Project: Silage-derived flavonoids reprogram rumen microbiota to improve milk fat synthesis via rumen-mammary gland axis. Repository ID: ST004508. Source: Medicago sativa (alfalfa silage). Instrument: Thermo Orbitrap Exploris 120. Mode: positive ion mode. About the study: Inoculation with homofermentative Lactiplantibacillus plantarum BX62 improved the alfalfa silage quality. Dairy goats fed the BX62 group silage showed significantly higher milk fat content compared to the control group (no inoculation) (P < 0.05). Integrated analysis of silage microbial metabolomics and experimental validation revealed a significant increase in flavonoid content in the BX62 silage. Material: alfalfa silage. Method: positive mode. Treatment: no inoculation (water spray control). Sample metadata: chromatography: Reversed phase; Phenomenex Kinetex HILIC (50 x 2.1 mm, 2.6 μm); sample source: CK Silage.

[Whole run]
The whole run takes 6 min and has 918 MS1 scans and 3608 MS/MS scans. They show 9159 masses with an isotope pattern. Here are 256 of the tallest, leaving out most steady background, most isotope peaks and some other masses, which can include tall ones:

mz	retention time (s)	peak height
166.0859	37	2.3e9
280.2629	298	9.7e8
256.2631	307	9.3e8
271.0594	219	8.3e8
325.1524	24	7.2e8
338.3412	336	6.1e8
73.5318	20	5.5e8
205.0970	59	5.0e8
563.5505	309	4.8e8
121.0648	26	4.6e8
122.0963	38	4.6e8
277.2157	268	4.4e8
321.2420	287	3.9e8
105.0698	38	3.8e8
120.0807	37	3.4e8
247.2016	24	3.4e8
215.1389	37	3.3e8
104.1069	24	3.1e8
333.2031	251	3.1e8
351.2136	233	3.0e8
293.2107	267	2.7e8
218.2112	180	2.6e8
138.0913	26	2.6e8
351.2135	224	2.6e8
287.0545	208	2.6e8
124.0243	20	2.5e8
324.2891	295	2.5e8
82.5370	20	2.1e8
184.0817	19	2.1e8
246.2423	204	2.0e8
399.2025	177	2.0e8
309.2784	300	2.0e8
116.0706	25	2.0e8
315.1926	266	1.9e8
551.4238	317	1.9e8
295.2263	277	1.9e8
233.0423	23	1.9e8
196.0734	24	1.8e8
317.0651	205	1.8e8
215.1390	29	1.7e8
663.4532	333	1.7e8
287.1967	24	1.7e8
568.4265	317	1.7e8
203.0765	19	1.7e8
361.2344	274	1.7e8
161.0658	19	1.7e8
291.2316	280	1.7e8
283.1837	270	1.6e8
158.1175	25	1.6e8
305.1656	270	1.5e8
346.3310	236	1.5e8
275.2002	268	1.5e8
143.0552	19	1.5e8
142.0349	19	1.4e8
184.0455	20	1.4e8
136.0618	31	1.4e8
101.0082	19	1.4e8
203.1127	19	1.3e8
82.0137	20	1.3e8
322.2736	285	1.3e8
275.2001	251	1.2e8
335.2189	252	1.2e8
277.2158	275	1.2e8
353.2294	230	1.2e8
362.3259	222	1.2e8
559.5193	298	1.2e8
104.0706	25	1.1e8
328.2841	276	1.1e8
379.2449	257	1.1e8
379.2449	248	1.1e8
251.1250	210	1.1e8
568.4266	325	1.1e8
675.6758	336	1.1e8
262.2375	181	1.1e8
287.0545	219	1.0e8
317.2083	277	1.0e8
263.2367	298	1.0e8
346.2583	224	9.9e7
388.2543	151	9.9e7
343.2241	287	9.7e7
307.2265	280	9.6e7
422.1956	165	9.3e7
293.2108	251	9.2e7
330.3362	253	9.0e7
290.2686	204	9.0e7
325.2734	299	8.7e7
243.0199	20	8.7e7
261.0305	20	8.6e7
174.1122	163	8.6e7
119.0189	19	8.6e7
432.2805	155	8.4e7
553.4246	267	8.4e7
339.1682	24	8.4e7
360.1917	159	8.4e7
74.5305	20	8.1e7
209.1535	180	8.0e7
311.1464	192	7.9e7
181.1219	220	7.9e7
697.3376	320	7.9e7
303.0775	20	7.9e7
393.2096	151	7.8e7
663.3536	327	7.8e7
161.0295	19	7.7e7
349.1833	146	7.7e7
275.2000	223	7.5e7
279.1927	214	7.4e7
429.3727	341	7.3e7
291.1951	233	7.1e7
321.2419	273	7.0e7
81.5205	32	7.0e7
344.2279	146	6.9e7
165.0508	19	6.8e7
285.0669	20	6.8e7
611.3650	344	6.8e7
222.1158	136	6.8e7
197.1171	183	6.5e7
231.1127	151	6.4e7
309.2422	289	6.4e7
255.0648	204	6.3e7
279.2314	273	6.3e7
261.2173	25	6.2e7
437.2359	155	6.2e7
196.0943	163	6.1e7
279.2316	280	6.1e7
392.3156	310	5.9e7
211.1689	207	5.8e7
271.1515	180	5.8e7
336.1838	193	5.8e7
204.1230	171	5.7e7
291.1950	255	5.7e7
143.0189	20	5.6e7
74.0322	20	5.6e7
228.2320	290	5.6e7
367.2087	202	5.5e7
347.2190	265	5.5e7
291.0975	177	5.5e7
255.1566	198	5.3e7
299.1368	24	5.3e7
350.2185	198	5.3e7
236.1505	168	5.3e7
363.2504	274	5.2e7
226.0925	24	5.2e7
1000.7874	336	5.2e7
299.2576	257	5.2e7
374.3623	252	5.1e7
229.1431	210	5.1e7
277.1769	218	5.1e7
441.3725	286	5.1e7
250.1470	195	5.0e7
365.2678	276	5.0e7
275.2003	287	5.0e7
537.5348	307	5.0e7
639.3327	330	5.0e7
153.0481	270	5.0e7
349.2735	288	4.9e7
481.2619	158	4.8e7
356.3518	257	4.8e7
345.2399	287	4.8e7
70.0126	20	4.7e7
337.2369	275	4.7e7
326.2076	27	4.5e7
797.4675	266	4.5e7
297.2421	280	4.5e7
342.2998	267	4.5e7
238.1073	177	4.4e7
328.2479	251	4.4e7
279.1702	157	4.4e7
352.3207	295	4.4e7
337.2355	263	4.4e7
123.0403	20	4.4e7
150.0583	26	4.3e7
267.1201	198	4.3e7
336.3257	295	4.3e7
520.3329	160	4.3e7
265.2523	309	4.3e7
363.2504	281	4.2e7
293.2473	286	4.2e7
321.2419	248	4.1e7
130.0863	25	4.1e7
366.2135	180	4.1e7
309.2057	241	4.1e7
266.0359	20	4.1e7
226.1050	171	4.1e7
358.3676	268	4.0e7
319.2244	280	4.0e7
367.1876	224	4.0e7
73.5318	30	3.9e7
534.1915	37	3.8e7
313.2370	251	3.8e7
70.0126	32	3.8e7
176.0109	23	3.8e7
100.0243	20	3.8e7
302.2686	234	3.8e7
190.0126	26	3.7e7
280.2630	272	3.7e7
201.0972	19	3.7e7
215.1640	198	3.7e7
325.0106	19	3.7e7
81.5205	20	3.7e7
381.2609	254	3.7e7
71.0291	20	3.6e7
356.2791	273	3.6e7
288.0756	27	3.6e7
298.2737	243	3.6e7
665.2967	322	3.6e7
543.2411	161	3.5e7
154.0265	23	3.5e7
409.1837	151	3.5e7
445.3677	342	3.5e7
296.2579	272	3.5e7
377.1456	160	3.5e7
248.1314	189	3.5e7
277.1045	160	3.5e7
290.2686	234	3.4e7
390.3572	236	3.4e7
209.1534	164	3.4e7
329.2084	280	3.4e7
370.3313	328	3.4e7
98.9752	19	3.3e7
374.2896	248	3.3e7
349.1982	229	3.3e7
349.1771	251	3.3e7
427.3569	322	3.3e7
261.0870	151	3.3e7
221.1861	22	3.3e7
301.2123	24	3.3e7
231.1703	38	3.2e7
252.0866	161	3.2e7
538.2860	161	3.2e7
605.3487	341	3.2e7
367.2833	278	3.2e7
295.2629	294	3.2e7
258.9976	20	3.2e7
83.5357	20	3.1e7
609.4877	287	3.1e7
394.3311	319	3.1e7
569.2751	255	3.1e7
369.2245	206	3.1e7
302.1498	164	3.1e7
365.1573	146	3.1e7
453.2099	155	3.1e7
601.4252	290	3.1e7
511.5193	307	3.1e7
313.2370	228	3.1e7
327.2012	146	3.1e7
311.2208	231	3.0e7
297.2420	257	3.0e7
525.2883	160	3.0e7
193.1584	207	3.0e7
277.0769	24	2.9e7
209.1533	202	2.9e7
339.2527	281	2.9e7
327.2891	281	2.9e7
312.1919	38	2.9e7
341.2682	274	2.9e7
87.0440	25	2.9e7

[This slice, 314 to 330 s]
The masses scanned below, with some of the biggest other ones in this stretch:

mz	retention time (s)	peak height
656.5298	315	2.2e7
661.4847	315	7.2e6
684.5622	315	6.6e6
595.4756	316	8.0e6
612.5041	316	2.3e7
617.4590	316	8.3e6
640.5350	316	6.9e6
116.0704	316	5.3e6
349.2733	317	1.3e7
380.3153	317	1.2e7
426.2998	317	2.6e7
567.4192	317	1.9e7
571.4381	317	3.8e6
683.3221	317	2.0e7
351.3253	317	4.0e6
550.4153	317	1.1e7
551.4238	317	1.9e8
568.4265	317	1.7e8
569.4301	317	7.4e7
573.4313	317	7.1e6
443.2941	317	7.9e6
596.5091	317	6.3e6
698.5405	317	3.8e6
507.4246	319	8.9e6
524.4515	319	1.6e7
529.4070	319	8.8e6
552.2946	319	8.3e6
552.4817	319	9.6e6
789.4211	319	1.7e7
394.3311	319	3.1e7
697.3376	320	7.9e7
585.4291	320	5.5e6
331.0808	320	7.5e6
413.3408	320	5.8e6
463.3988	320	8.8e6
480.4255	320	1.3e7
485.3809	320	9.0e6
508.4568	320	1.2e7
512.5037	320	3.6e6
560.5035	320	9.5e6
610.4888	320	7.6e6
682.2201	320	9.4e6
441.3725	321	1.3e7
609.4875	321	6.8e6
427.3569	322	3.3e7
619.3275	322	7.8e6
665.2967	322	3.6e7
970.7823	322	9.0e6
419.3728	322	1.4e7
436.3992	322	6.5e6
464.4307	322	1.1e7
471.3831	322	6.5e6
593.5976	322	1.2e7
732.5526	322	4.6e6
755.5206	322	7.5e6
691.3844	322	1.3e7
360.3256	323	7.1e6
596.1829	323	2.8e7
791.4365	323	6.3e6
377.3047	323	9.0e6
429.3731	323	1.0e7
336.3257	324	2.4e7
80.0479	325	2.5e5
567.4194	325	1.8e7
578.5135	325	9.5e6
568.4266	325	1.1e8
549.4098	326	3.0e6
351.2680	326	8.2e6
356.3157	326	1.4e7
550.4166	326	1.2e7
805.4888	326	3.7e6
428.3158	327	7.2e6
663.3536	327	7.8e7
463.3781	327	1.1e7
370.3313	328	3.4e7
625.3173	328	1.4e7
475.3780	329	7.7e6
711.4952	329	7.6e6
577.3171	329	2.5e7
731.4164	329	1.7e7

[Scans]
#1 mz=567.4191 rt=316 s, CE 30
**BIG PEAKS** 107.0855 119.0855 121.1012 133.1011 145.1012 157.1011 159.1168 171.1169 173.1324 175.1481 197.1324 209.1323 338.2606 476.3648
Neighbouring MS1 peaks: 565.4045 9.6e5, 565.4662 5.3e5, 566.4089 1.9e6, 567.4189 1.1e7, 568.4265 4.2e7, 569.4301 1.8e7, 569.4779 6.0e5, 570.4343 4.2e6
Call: Ion C40H55O2+; neutral C40H54O2, RDBE 14; structure open.
Peak assignments: m/z 107.0855 C8H11+ | m/z 119.0855 C9H11+ | m/z 121.1012 C9H13+ | m/z 133.1011 C10H13+ | m/z 145.1012 C11H13+ | m/z 157.1011 C12H13+ | m/z 159.1168 C12H15+ | m/z 171.1169 C13H15+ | m/z 173.1324 C13H17+ | m/z 175.1481 C13H19+ | m/z 197.1324 C15H17+ | m/z 209.1323 C16H17+ | m/z 338.2606 C24H34O+• | m/z 476.3648 C33H48O2+•

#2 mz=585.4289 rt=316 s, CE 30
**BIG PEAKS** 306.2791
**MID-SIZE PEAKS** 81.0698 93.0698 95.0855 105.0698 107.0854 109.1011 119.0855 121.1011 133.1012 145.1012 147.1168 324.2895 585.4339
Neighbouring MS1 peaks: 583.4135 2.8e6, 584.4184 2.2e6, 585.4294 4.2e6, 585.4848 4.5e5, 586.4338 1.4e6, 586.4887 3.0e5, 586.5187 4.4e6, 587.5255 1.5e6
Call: Tentatively Antheraxanthin, CC(C=CC=C(C)C=CC1=C(C)CC(O)CC1(C)C)=CC=CC=C(C)C=CC=C(C)C=CC12OC1(C)CC(O)CC2(C)C (C40H56O3, [M+H]+). (p = 0.50). Class: Prenol lipids.
Structure candidates for C40H56O3 [M+H]+, most likely first: Antheraxanthin, CC(C=CC=C(C)C=CC1=C(C)CC(O)CC1(C)C)=CC=CC=C(C)C=CC=C(C)C=CC12OC1(C)CC(O)CC2(C)C (0.50) | Flavoxanthin, CC(C=CC=C(C)C=CC1C(C)=CC(O)CC1(C)C)=CC=CC=C(C)C=CC=C(C)C1C=C2C(C)(C)CC(O)CC2(C)O1 (0.14) | CC(C=CC=C(C)C=CC1C(C)=CC(O)CC1(C)C)=CC=CC=C(C)C=CC=C(C)C=CC1(O)C(C)=CC(O)CC1(C)C (0.07) | not listed (0.29)
Peak assignments: m/z 81.0698 C6H9+ | m/z 93.0698 C7H9+ | m/z 95.0855 C7H11+ | m/z 105.0698 C8H9+ | m/z 107.0854 C8H11+ | m/z 109.1011 C8H13+ | m/z 119.0855 C9H11+ | m/z 121.1011 C9H13+ | m/z 133.1012 C10H13+ | m/z 145.1012 C11H13+ | m/z 147.1168 C11H15+ | m/z 585.4339 C40H57O3+ (precursor)

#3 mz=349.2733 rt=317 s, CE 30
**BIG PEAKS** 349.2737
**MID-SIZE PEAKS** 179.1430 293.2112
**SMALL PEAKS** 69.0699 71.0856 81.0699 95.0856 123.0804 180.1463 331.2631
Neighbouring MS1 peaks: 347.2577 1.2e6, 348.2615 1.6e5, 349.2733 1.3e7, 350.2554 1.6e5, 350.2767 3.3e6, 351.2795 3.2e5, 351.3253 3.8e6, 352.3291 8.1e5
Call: C22H37O3+; most likely C22H36O3 as [M+H]+. No structure assigned. (p = 0.79).
Structure candidates for C22H36O3 [M+H]+, most likely first: 12,15-Epoxy-13,14-dimethyleicosa-10,12,14-trienoic acid, CCCCCc1oc(C=CCCCCCCCCC(=O)O)c(C)c1C (0.38) | not listed (0.62)
Peak assignments: m/z 69.0699 C5H9+ | m/z 71.0856 C5H11+ | m/z 81.0699 C6H9+ | m/z 95.0856 C7H11+ | m/z 123.0804 C8H11O+ | m/z 179.1430 C12H19O+ | m/z 293.2112 C18H29O3+ | m/z 331.2631 C22H35O2+ | m/z 349.2737 C22H37O3+ (precursor)

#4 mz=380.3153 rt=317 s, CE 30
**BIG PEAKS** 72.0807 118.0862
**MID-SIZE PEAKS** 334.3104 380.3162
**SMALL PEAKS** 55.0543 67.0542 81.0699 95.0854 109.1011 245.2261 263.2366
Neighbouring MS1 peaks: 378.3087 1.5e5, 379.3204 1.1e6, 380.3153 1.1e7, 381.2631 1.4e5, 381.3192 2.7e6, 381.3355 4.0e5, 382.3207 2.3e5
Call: C23H42NO3+; most likely C23H41NO3 as [M+H]+. No structure assigned. (p = 0.97). Class: Carboxylic acids and derivatives.
Peak assignments: m/z 55.0543 C4H7+ | m/z 67.0542 C5H7+ | m/z 72.0807 C4H10N+ | m/z 81.0699 C6H9+ | m/z 95.0854 C7H11+ | m/z 109.1011 C8H13+ | m/z 118.0862 C5H12NO2+ | m/z 245.2261 C18H29+ | m/z 263.2366 C18H31O+ | m/z 334.3104 C22H40NO+ | m/z 380.3162 C23H42NO3+ (precursor)

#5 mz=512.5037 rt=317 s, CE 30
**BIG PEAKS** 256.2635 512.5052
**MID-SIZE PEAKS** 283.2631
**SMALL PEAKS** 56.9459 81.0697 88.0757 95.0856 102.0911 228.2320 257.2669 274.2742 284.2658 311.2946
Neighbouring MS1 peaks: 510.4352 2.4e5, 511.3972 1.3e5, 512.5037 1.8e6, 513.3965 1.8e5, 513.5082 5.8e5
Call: Composition C32H66NO3+; not identified further. (p = 0.99).
Peak assignments: m/z 81.0697 C6H9+ | m/z 88.0757 C4H10NO+ | m/z 95.0856 C7H11+ | m/z 102.0911 C5H12NO+ | m/z 228.2320 C14H30NO+ | m/z 256.2635 C16H34NO+ | m/z 274.2742 C16H36NO2+ | m/z 283.2631 C18H35O2+ | m/z 311.2946 C20H39O2+ | m/z 512.5052 C32H66NO3+ (precursor)

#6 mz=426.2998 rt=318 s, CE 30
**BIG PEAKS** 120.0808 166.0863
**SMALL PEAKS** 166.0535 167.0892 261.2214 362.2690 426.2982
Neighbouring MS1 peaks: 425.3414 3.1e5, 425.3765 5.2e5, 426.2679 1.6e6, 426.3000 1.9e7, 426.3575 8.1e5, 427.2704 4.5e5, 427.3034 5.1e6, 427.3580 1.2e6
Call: Lipid FA 18:3 amide of phenylalanine (C27H39NO3, [M+H]+), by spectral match. Double-bond position and branching are not determined. Class: N-acyl amide.
Peak assignments: m/z 120.0808 C8H10N+ | m/z 166.0863 C9H12NO2+ | m/z 261.2214 C18H29O+ | m/z 426.2982 C27H40NO3+ (precursor)

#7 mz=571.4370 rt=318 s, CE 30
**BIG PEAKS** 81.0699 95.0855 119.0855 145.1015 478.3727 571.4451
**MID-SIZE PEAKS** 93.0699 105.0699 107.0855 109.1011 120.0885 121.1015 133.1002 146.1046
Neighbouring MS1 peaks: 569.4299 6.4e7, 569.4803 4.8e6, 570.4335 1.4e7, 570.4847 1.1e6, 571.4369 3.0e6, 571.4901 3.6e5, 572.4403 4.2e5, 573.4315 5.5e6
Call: Fragments with one fitting formula: 145.1015 C11H13+, 121.1015 C9H13+, 119.0855 C9H11+, 109.1011 C8H13+, 107.0855 C8H11+, 105.0699 C8H9+, 95.0855 C7H11+, 93.0699 C7H9+, 81.0699 C6H9+.

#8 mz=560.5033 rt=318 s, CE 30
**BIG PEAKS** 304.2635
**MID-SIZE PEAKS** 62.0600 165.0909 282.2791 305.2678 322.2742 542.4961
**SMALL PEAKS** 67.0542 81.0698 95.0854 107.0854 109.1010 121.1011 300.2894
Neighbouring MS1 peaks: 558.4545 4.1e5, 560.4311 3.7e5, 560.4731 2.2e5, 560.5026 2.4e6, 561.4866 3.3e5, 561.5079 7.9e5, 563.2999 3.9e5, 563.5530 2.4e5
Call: C36H66NO3+; most likely C36H65NO3 as [M+H]+. No structure assigned. A better scan would help confirm this. (p = 0.74).
Peak assignments: m/z 62.0600 C2H8NO+ | m/z 67.0542 C5H7+ | m/z 81.0698 C6H9+ | m/z 95.0854 C7H11+ | m/z 107.0854 C8H11+ | m/z 109.1010 C8H13+ | m/z 121.1011 C9H13+ | m/z 165.0909 C10H13O2+ | m/z 282.2791 C18H36NO+ | m/z 300.2894 C18H38NO2+ | m/z 304.2635 C20H34NO+ | m/z 322.2742 C20H36NO2+

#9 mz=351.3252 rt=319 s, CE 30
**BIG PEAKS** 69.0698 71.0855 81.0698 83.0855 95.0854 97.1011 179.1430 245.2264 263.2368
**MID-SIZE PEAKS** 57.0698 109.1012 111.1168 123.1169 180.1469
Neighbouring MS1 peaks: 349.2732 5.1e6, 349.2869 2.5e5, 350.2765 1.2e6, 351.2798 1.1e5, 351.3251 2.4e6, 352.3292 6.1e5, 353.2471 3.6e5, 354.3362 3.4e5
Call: Ion formula probably C23H43O2+. (p = 0.69).
Peak assignments: m/z 57.0698 C4H9+ | m/z 69.0698 C5H9+ | m/z 71.0855 C5H11+ | m/z 81.0698 C6H9+ | m/z 83.0855 C6H11+ | m/z 95.0854 C7H11+ | m/z 97.1011 C7H13+ | m/z 109.1012 C8H13+ | m/z 111.1168 C8H15+ | m/z 123.1169 C9H15+ | m/z 179.1430 C12H19O+ | m/z 263.2368 C18H31O+

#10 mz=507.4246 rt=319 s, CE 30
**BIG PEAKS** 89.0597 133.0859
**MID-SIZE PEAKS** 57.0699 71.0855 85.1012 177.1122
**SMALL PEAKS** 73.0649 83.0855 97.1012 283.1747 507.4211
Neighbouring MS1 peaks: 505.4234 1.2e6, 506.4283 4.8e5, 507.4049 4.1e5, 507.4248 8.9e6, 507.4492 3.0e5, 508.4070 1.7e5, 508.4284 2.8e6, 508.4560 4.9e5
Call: Composition C28H59O7+; not identified further. (p = 0.96). Class: Organooxygen compounds.
Peak assignments: m/z 57.0699 C4H9+ | m/z 71.0855 C5H11+ | m/z 73.0649 C4H9O+ | m/z 83.0855 C6H11+ | m/z 85.1012 C6H13+ | m/z 97.1012 C7H13+ | m/z 283.1747 C12H27O7+ | m/z 507.4211 C28H59O7+ (precursor)

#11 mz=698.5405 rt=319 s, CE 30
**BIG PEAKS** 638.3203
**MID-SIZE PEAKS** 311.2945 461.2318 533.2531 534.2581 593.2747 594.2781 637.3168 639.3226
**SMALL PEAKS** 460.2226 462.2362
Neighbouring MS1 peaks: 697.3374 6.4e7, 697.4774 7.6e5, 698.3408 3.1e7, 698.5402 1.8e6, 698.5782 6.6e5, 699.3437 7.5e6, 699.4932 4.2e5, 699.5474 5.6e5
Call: Composition C36H76NO11+; not identified further. Another ion of the same compound would help confirm this. The spectrum may be mixed.

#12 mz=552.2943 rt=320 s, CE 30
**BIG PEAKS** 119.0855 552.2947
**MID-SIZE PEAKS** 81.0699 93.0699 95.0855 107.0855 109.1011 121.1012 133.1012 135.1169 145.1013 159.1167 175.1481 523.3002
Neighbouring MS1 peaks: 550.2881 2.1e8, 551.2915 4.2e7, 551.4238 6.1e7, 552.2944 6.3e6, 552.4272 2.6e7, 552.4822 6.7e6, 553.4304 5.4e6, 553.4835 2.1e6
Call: Ranked ion formulas (unconfirmed): C32H42NO7+ 0.55. If C32H42NO7+: assigned ions: 175.1481 C13H19+, 159.1167 C12H15+, 145.1013 C11H13+, 135.1169 C10H15+, 133.1012 C10H13+, 121.1012 C9H13+, 119.0855 C9H11+, 109.1011 C8H13+, 107.0855 C8H11+, 95.0855 C7H11+, 93.0699 C7H9+, 81.0699 C6H9+. The spectrum may be mixed.

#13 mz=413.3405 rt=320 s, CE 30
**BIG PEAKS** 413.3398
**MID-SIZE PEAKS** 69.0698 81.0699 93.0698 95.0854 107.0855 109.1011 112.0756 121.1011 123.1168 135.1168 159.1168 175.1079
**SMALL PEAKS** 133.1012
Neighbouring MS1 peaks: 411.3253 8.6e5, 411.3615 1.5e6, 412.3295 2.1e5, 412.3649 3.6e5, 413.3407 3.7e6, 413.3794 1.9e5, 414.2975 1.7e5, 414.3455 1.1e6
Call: Fragments with one fitting formula: 159.1168 C12H15+, 135.1168 C10H15+, 133.1012 C10H13+, 123.1168 C9H15+, 121.1011 C9H13+, 112.0756 C6H10NO+, 109.1011 C8H13+, 107.0855 C8H11+, 95.0854 C7H11+, 93.0698 C7H9+, 81.0699 C6H9+, 69.0698 C5H9+.

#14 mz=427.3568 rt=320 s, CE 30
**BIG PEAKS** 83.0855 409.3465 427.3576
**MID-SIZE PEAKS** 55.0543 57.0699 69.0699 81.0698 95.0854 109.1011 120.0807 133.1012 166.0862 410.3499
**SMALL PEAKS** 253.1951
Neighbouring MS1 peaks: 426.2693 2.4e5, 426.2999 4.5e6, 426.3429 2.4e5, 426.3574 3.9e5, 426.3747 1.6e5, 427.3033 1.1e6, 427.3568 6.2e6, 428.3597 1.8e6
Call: Precursor loses H2O to 409.3465. Ranked ion formulas (unconfirmed): C29H47O2+ 0.95. If C29H47O2+: fragments: 409.3465 C29H45O+, 253.1951 C19H25+, 133.1012 C10H13+, 109.1011 C8H13+, 95.0854 C7H11+, 83.0855 C6H11+, 81.0698 C6H9+, 69.0699 C5H9+, 57.0699 C4H9+, 55.0543 C4H7+.

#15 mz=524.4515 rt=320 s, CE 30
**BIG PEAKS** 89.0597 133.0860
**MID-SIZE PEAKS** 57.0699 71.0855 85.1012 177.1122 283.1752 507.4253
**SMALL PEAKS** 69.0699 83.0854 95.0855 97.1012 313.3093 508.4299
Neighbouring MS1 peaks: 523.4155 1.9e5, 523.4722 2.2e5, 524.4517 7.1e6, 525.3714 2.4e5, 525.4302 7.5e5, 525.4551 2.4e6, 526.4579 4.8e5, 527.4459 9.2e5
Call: Appears at about the same time as scan 10, and together they fit one molecule, C28H58O7, as [M+H]+ there and [M+NH4]+ here. So this ion is probably C28H62NO7+.
Structure candidates for C28H58O7 [M+NH4]+, most likely first: CCCCCCCCCCCCCCCCOCCOCCOCCOCCOCCOCCO (0.49) | not listed (0.51)
Peak assignments: m/z 57.0699 C4H9+ | m/z 69.0699 C5H9+ | m/z 71.0855 C5H11+ | m/z 83.0854 C6H11+ | m/z 85.1012 C6H13+ | m/z 95.0855 C7H11+ | m/z 97.1012 C7H13+ | m/z 283.1752 C12H27O7+ | m/z 507.4253 C28H59O7+

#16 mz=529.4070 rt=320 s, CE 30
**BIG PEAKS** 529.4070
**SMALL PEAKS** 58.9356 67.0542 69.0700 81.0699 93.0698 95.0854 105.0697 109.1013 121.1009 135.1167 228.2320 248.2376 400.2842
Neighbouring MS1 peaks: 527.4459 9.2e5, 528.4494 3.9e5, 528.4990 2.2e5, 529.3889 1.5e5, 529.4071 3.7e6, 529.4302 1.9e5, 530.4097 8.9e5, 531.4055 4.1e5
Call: Comes out with scan 15, and together they fit one molecule, C28H58O7, as [M+NH4]+ there and [M+Na]+ here. So this ion is probably C28H58NaO7+.
Peak assignments: m/z 67.0542 C5H7+ | m/z 69.0700 C5H9+ | m/z 81.0699 C6H9+ | m/z 93.0698 C7H9+ | m/z 95.0854 C7H11+ | m/z 105.0697 C8H9+ | m/z 109.1013 C8H13+ | m/z 121.1009 C9H13+ | m/z 135.1167 C10H15+ | m/z 529.4070 C28H58NaO7+ (precursor)

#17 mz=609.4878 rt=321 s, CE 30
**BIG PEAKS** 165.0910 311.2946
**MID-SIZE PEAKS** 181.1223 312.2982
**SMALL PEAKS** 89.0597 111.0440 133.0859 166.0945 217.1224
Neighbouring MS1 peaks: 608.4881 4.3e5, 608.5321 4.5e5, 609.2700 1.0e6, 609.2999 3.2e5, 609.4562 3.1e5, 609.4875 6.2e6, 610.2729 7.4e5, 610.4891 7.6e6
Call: Fragments with one fitting formula: 89.0597 C4H9O2+.

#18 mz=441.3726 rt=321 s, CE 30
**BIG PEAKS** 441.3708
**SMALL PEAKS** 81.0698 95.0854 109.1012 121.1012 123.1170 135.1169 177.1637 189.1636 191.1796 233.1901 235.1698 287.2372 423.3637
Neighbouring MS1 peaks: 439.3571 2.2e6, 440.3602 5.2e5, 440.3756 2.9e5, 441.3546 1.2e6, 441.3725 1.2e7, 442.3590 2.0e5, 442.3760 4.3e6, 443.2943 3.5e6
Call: Level 2: 11-oxo-alpha-amyrin | C30H48O2 | [M+H]+ | CC1CCC2(C)CCC3(C)C(=CC(=O)C4C5(C)CCC(O)C(C)(C)C5CCC43C)C2C1C Isomers are not excluded. Class: Prenol lipids.
Peak assignments: m/z 81.0698 C6H9+ | m/z 95.0854 C7H11+ | m/z 109.1012 C8H13+ | m/z 121.1012 C9H13+ | m/z 123.1170 C9H15+ | m/z 135.1169 C10H15+ | m/z 177.1637 C13H21+ | m/z 189.1636 C14H21+ | m/z 191.1796 C14H23+ | m/z 233.1901 C16H25O+ | m/z 235.1698 C15H23O2+ | m/z 287.2372 C20H31O+ | m/z 423.3637 C30H47O+ | m/z 441.3708 C30H49O2+ (precursor)

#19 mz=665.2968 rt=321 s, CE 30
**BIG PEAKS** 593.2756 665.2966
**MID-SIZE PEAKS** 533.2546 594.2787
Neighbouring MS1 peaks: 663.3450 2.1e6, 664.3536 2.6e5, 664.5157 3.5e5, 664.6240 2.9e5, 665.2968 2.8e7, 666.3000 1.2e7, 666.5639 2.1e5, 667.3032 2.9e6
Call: Precursor loses C5H8O4 to 533.2546. Ranked ion formulas (unconfirmed): C32H50NaO11S+ 0.50.

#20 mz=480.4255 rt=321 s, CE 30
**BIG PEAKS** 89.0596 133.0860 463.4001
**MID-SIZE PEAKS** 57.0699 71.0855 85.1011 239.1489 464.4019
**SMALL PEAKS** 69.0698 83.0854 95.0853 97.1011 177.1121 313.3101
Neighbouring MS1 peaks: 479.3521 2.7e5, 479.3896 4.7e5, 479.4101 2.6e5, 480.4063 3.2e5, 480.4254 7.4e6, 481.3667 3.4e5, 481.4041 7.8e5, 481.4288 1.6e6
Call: C26H58NO6+; most likely C26H54O6 as [M+NH4]+. No structure assigned. (p = 0.97). Class: Organooxygen compounds.
Structure candidates for C26H54O6 [M+NH4]+, most likely first: 2-[2-[2-[2-(2-hexadecoxyethoxy)ethoxy]ethoxy]ethoxy]ethanol, CCCCCCCCCCCCCCCCOCCOCCOCCOCCOCCO (0.48) | not listed (0.52)
Peak assignments: m/z 57.0699 C4H9+ | m/z 69.0698 C5H9+ | m/z 71.0855 C5H11+ | m/z 83.0854 C6H11+ | m/z 85.1011 C6H13+ | m/z 95.0853 C7H11+ | m/z 97.1011 C7H13+ | m/z 239.1489 C10H23O6+ | m/z 463.4001 C26H55O6+

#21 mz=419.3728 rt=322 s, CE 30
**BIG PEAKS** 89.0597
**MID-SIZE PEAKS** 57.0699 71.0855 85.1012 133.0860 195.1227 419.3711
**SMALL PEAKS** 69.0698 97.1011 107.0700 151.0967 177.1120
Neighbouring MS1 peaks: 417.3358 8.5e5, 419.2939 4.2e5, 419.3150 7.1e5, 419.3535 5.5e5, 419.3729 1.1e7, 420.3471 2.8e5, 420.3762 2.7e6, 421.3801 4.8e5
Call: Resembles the [M+H]+ spectrum of 3,6,9,12-Tetraoxatetracosan-1-ol (CCCCCCCCCCCCOCCOCCOCCOCCO, m/z 363.3105); the precursor differs by +C4H8. Ion C24H51O5+, neutral C24H50O5. Most simply C4H8 more (longer chain), position undetermined. The link is tentative.
Peak assignments: m/z 57.0699 C4H9+ | m/z 69.0698 C5H9+ | m/z 71.0855 C5H11+ | m/z 85.1012 C6H13+ | m/z 97.1011 C7H13+ | m/z 107.0700 C4H11O3+ | m/z 151.0967 C6H15O4+ | m/z 195.1227 C8H19O5+ | m/z 419.3711 C24H51O5+ (precursor)

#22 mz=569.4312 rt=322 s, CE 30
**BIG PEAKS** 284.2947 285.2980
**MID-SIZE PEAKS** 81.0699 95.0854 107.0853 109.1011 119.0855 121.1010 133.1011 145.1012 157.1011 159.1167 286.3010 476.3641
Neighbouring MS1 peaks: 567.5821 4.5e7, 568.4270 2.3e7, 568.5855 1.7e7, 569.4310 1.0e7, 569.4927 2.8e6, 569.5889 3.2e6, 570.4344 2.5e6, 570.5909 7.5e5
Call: Fragments with one fitting formula: 159.1167 C12H15+, 157.1011 C12H13+, 145.1012 C11H13+, 133.1011 C10H13+, 121.1010 C9H13+, 119.0855 C9H11+, 109.1011 C8H13+, 107.0853 C8H11+, 95.0854 C7H11+, 81.0699 C6H9+.

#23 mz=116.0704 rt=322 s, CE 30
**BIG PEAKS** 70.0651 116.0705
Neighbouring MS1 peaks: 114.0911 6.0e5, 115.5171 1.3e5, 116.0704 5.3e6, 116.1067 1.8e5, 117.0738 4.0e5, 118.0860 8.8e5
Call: C5H10NO2+; most likely C5H9NO2 as [M+H]+. No structure assigned. (p = 0.77). Class: Carboxylic acids and derivatives.
Structure candidates for C5H9NO2 [M+H]+, most likely first: Proline, O=C(O)C1CCCN1 (0.34) | 2-amino-3-methylbut-3-enoic acid, C=C(C)C(N)C(=O)O (0.03) | not listed (0.63)
Peak assignments: m/z 70.0651 C4H8N+ | m/z 116.0705 C5H10NO2+ (precursor)

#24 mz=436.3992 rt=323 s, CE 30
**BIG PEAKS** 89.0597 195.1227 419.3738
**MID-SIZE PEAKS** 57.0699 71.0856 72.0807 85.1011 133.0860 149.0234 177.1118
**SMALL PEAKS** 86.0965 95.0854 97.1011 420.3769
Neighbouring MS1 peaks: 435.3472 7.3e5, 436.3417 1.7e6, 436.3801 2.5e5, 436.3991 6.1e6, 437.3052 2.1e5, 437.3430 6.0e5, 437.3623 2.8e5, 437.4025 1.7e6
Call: Appears at about the same time as scan 21, and the two masses fit one molecule, C24H50O5, as [M+H]+ there and [M+NH4]+ here. Tentatively 2-[2-[2-(2-hexadecoxyethoxy)ethoxy]ethoxy]ethanol, CCCCCCCCCCCCCCCCOCCOCCOCCOCCO or a related isomer (C24H50O5, [M+NH4]+). (p = 0.52). Class: Organooxygen compounds.
Structure candidates for C24H50O5 [M+NH4]+, most likely first: 2-[2-[2-(2-hexadecoxyethoxy)ethoxy]ethoxy]ethanol, CCCCCCCCCCCCCCCCOCCOCCOCCOCCO (0.43) | not listed (0.57)
Peak assignments: m/z 57.0699 C4H9+ | m/z 71.0856 C5H11+ | m/z 85.1011 C6H13+ | m/z 95.0854 C7H11+ | m/z 97.1011 C7H13+ | m/z 195.1227 C8H19O5+ | m/z 419.3738 C24H51O5+

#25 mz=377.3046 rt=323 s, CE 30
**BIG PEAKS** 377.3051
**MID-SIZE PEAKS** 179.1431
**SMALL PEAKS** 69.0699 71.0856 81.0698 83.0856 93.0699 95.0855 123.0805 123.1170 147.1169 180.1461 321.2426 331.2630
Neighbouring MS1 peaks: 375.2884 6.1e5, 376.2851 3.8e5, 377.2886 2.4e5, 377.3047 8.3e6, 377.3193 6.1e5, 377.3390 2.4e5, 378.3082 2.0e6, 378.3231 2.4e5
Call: Composition C24H41O3+; not identified further. (p = 0.99). Class: Fatty Acyls.
Peak assignments: m/z 69.0699 C5H9+ | m/z 71.0856 C5H11+ | m/z 81.0698 C6H9+ | m/z 83.0856 C6H11+ | m/z 93.0699 C7H9+ | m/z 95.0855 C7H11+ | m/z 123.0805 C8H11O+ | m/z 123.1170 C9H15+ | m/z 147.1169 C11H15+ | m/z 179.1431 C12H19O+ | m/z 321.2426 C20H33O3+ | m/z 331.2630 C22H35O2+ | m/z 377.3051 C24H41O3+ (precursor)

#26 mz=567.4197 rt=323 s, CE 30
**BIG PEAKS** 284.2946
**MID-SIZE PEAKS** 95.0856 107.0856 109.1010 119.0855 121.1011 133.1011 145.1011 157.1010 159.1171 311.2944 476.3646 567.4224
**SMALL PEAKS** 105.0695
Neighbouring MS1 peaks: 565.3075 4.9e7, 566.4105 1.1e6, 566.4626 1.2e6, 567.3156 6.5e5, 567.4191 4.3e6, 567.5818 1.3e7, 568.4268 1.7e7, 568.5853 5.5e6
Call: Fragments with one fitting formula: 159.1171 C12H15+, 157.1010 C12H13+, 145.1011 C11H13+, 133.1011 C10H13+, 121.1011 C9H13+, 119.0855 C9H11+, 109.1010 C8H13+, 107.0856 C8H11+, 105.0695 C8H9+, 95.0856 C7H11+. The spectrum may be mixed.

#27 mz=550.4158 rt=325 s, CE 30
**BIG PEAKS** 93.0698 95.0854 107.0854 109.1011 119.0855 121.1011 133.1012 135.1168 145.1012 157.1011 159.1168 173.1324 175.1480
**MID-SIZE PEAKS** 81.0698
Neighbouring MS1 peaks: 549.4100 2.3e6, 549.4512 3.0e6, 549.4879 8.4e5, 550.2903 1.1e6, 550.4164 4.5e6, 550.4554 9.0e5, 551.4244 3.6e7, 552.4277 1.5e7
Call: Fragments with one fitting formula: 173.1324 C13H17+, 159.1168 C12H15+, 157.1011 C12H13+, 145.1012 C11H13+, 135.1168 C10H15+, 133.1012 C10H13+, 121.1011 C9H13+, 119.0855 C9H11+, 109.1011 C8H13+, 107.0854 C8H11+, 95.0854 C7H11+, 93.0698 C7H9+, 81.0698 C6H9+.

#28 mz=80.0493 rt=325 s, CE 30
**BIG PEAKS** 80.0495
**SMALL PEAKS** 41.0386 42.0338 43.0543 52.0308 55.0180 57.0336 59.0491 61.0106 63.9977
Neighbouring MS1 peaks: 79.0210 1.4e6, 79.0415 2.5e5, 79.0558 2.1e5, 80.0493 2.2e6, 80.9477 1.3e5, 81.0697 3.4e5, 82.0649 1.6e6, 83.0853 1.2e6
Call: Ion formula probably C5H6N+.

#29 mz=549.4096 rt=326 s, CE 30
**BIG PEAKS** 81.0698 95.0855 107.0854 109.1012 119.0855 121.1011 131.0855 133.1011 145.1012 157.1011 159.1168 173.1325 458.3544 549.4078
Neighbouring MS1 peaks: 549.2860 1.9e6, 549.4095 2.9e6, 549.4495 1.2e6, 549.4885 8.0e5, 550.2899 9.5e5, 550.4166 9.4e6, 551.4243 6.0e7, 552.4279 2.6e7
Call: Fragments with one fitting formula: 173.1325 C13H17+, 159.1168 C12H15+, 157.1011 C12H13+, 145.1012 C11H13+, 133.1011 C10H13+, 131.0855 C10H11+, 121.1011 C9H13+, 119.0855 C9H11+, 109.1012 C8H13+, 107.0854 C8H11+, 95.0855 C7H11+, 81.0698 C6H9+. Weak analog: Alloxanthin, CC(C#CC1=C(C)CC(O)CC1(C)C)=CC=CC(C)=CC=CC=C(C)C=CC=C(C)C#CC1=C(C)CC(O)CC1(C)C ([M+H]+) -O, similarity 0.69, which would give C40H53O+. The spectrum may be mixed.

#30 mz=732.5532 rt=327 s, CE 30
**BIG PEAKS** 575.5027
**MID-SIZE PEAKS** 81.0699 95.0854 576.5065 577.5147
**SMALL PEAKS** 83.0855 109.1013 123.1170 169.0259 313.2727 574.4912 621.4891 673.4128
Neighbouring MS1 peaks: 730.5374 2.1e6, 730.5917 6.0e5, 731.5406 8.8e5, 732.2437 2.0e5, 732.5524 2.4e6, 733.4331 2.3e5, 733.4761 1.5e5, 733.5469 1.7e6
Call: Ion formula probably C40H79NO8P+. (p = 0.59).
Peak assignments: m/z 81.0699 C6H9+ | m/z 83.0855 C6H11+ | m/z 95.0854 C7H11+ | m/z 109.1013 C8H13+ | m/z 123.1170 C9H15+ | m/z 169.0259 C4H10O5P+ | m/z 313.2727 C19H37O3+ | m/z 575.5027 C37H67O4+

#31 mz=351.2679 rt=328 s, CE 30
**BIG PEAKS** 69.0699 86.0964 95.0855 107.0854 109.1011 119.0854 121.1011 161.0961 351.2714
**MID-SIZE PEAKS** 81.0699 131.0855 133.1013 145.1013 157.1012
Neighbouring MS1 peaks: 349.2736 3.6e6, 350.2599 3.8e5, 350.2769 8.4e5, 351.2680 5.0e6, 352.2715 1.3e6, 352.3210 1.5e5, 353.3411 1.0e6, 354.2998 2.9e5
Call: Fragments with one fitting formula: 157.1012 C12H13+, 145.1013 C11H13+, 133.1013 C10H13+, 131.0855 C10H11+, 121.1011 C9H13+, 119.0854 C9H11+, 109.1011 C8H13+, 107.0854 C8H11+, 95.0855 C7H11+, 86.0964 C5H12N+, 81.0699 C6H9+, 69.0699 C5H9+. Often a marker: 86.0964 (leucine or isoleucine immonium); isomers are possible.

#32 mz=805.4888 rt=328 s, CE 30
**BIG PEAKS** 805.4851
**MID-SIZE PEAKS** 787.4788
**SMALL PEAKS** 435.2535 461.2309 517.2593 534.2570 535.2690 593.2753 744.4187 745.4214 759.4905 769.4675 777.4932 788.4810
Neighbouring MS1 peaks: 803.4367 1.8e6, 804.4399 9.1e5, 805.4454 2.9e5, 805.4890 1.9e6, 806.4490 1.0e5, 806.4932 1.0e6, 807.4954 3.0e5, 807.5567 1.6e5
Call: Precursor loses H2O to 787.4788, CO to 777.4932.

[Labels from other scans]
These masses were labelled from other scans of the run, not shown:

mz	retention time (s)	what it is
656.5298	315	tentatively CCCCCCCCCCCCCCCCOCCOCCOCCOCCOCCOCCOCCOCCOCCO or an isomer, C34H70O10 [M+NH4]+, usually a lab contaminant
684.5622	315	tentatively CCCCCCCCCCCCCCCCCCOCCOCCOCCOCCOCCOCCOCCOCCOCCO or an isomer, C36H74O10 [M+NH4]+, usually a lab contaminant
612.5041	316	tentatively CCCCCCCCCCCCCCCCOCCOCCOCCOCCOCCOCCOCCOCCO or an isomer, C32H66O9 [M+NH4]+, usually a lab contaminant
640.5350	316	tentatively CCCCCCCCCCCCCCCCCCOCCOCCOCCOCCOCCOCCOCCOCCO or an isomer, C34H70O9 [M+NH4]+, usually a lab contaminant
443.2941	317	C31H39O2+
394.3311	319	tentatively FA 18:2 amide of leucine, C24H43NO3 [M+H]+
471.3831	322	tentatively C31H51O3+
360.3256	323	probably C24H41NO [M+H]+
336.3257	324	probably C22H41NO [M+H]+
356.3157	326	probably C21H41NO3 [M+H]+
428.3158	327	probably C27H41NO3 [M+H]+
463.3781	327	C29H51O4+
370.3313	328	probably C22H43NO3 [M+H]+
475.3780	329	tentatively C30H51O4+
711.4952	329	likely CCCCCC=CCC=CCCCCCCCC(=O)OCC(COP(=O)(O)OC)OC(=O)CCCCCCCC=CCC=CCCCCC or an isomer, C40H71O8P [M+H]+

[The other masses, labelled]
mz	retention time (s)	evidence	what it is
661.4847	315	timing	probably [M+Na]+ of the molecule that gives 656.5298 (tentatively CCCCCCCCCCCCCCCCOCCOCCOCCOCCOCCOCCOCCOCCOCCO or an isomer), usually a lab contaminant
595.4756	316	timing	probably [M+H]+ of the molecule that gives 612.5041 (tentatively CCCCCCCCCCCCCCCCOCCOCCOCCOCCOCCOCCOCCOCCO or an isomer), usually a lab contaminant
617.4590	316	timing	probably [M+Na]+ of the molecule that gives 612.5041 (tentatively CCCCCCCCCCCCCCCCOCCOCCOCCOCCOCCOCCOCCOCCO or an isomer), usually a lab contaminant
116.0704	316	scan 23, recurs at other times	probably C5H9NO2 [M+H]+ (perhaps background, or a peak's tail)
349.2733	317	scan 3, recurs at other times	probably C22H36O3 [M+H]+ (perhaps background, or a peak's tail)
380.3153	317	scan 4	probably C23H41NO3 [M+H]+
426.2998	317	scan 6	putatively FA 18:3 amide of phenylalanine, C27H39NO3 [M+H]+
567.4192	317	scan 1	C40H55O2+
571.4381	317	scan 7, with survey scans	probably an isotope peak of 568.4265
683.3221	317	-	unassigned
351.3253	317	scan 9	tentatively C23H43O2+
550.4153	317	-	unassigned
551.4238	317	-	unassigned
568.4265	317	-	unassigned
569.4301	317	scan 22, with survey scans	probably an isotope peak of 568.4265
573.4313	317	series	probably an ethoxylated polymer, in a series 44.026 Da apart in neutral mass
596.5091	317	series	probably an ethoxylated polymer, in a series 44.026 Da apart in neutral mass
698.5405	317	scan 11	probably C36H76NO11+ (the spectrum may be mixed)
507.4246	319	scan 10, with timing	probably [M+H]+ of the molecule that gives 524.4515 (C28H58O7)
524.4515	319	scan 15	probably C28H58O7 [M+NH4]+
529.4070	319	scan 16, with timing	probably [M+Na]+ of the molecule that gives 524.4515 (C28H58O7)
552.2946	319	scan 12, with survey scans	probably an isotope peak of 549.2849
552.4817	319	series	probably an ethoxylated polymer, in a series 44.026 Da apart in neutral mass
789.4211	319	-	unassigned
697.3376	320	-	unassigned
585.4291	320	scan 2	tentatively Antheraxanthin, C40H56O3 [M+H]+
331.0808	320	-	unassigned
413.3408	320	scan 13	unassigned
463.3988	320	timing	probably [M+H]+ of the molecule that gives 480.4255 (C26H54O6)
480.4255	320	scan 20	probably C26H54O6 [M+NH4]+
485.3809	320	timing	probably [M+Na]+ of the molecule that gives 480.4255 (C26H54O6)
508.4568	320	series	probably an ethoxylated polymer, in a series 44.026 Da apart in neutral mass
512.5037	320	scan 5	C32H66NO3+
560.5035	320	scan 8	probably C36H65NO3 [M+H]+
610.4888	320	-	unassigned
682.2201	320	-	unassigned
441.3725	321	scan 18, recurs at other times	putatively 11-oxo-alpha-amyrin, C30H48O2 [M+H]+ (perhaps background, or a peak's tail)
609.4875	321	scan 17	unassigned
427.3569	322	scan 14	unassigned
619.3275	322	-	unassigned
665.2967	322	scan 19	unassigned
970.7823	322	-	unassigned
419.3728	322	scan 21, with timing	probably [M+H]+ of the molecule that gives 436.3992 (C24H50O5), usually a lab contaminant
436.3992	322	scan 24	tentatively 2-[2-[2-(2-hexadecoxyethoxy)ethoxy]ethoxy]ethanol or an isomer, C24H50O5 [M+NH4]+, usually a lab contaminant
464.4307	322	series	probably an ethoxylated polymer, in a series 44.026 Da apart in neutral mass
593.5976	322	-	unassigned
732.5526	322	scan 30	tentatively C40H79NO8P+
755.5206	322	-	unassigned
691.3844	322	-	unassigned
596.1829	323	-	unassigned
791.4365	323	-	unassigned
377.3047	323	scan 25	C24H41O3+
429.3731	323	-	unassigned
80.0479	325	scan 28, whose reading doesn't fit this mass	unassigned
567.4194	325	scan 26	unassigned
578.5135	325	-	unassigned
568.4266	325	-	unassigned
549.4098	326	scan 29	unassigned
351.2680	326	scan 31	unassigned
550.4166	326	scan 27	unassigned
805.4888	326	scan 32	unassigned
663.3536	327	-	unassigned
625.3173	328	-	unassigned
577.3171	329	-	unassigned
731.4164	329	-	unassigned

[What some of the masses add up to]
- At 315 s, 2 masses probably come from one molecule, tentatively CCCCCCCCCCCCCCCCOCCOCCOCCOCCOCCOCCOCCOCCOCCO or an isomer (C34H70O10), usually a lab contaminant: 656.5298 [M+NH4]+ and 661.4847 [M+Na]+.
- At 316 s, 3 masses probably come from one molecule, tentatively CCCCCCCCCCCCCCCCOCCOCCOCCOCCOCCOCCOCCOCCO or an isomer (C32H66O9), usually a lab contaminant: 612.5041 [M+NH4]+, 595.4756 [M+H]+ and 617.4590 [M+Na]+.
- At 319 s, 3 masses probably come from one molecule, C28H58O7: 524.4515 [M+NH4]+, 507.4246 [M+H]+ and 529.4070 [M+Na]+.
- At 320 s, 3 masses probably come from one molecule, C26H54O6: 480.4255 [M+NH4]+, 463.3988 [M+H]+ and 485.3809 [M+Na]+.
- At 322 s, 2 masses probably come from one molecule, tentatively 2-[2-[2-(2-hexadecoxyethoxy)ethoxy]ethoxy]ethanol or an isomer (C24H50O5), usually a lab contaminant: 436.3992 [M+NH4]+ and 419.3728 [M+H]+.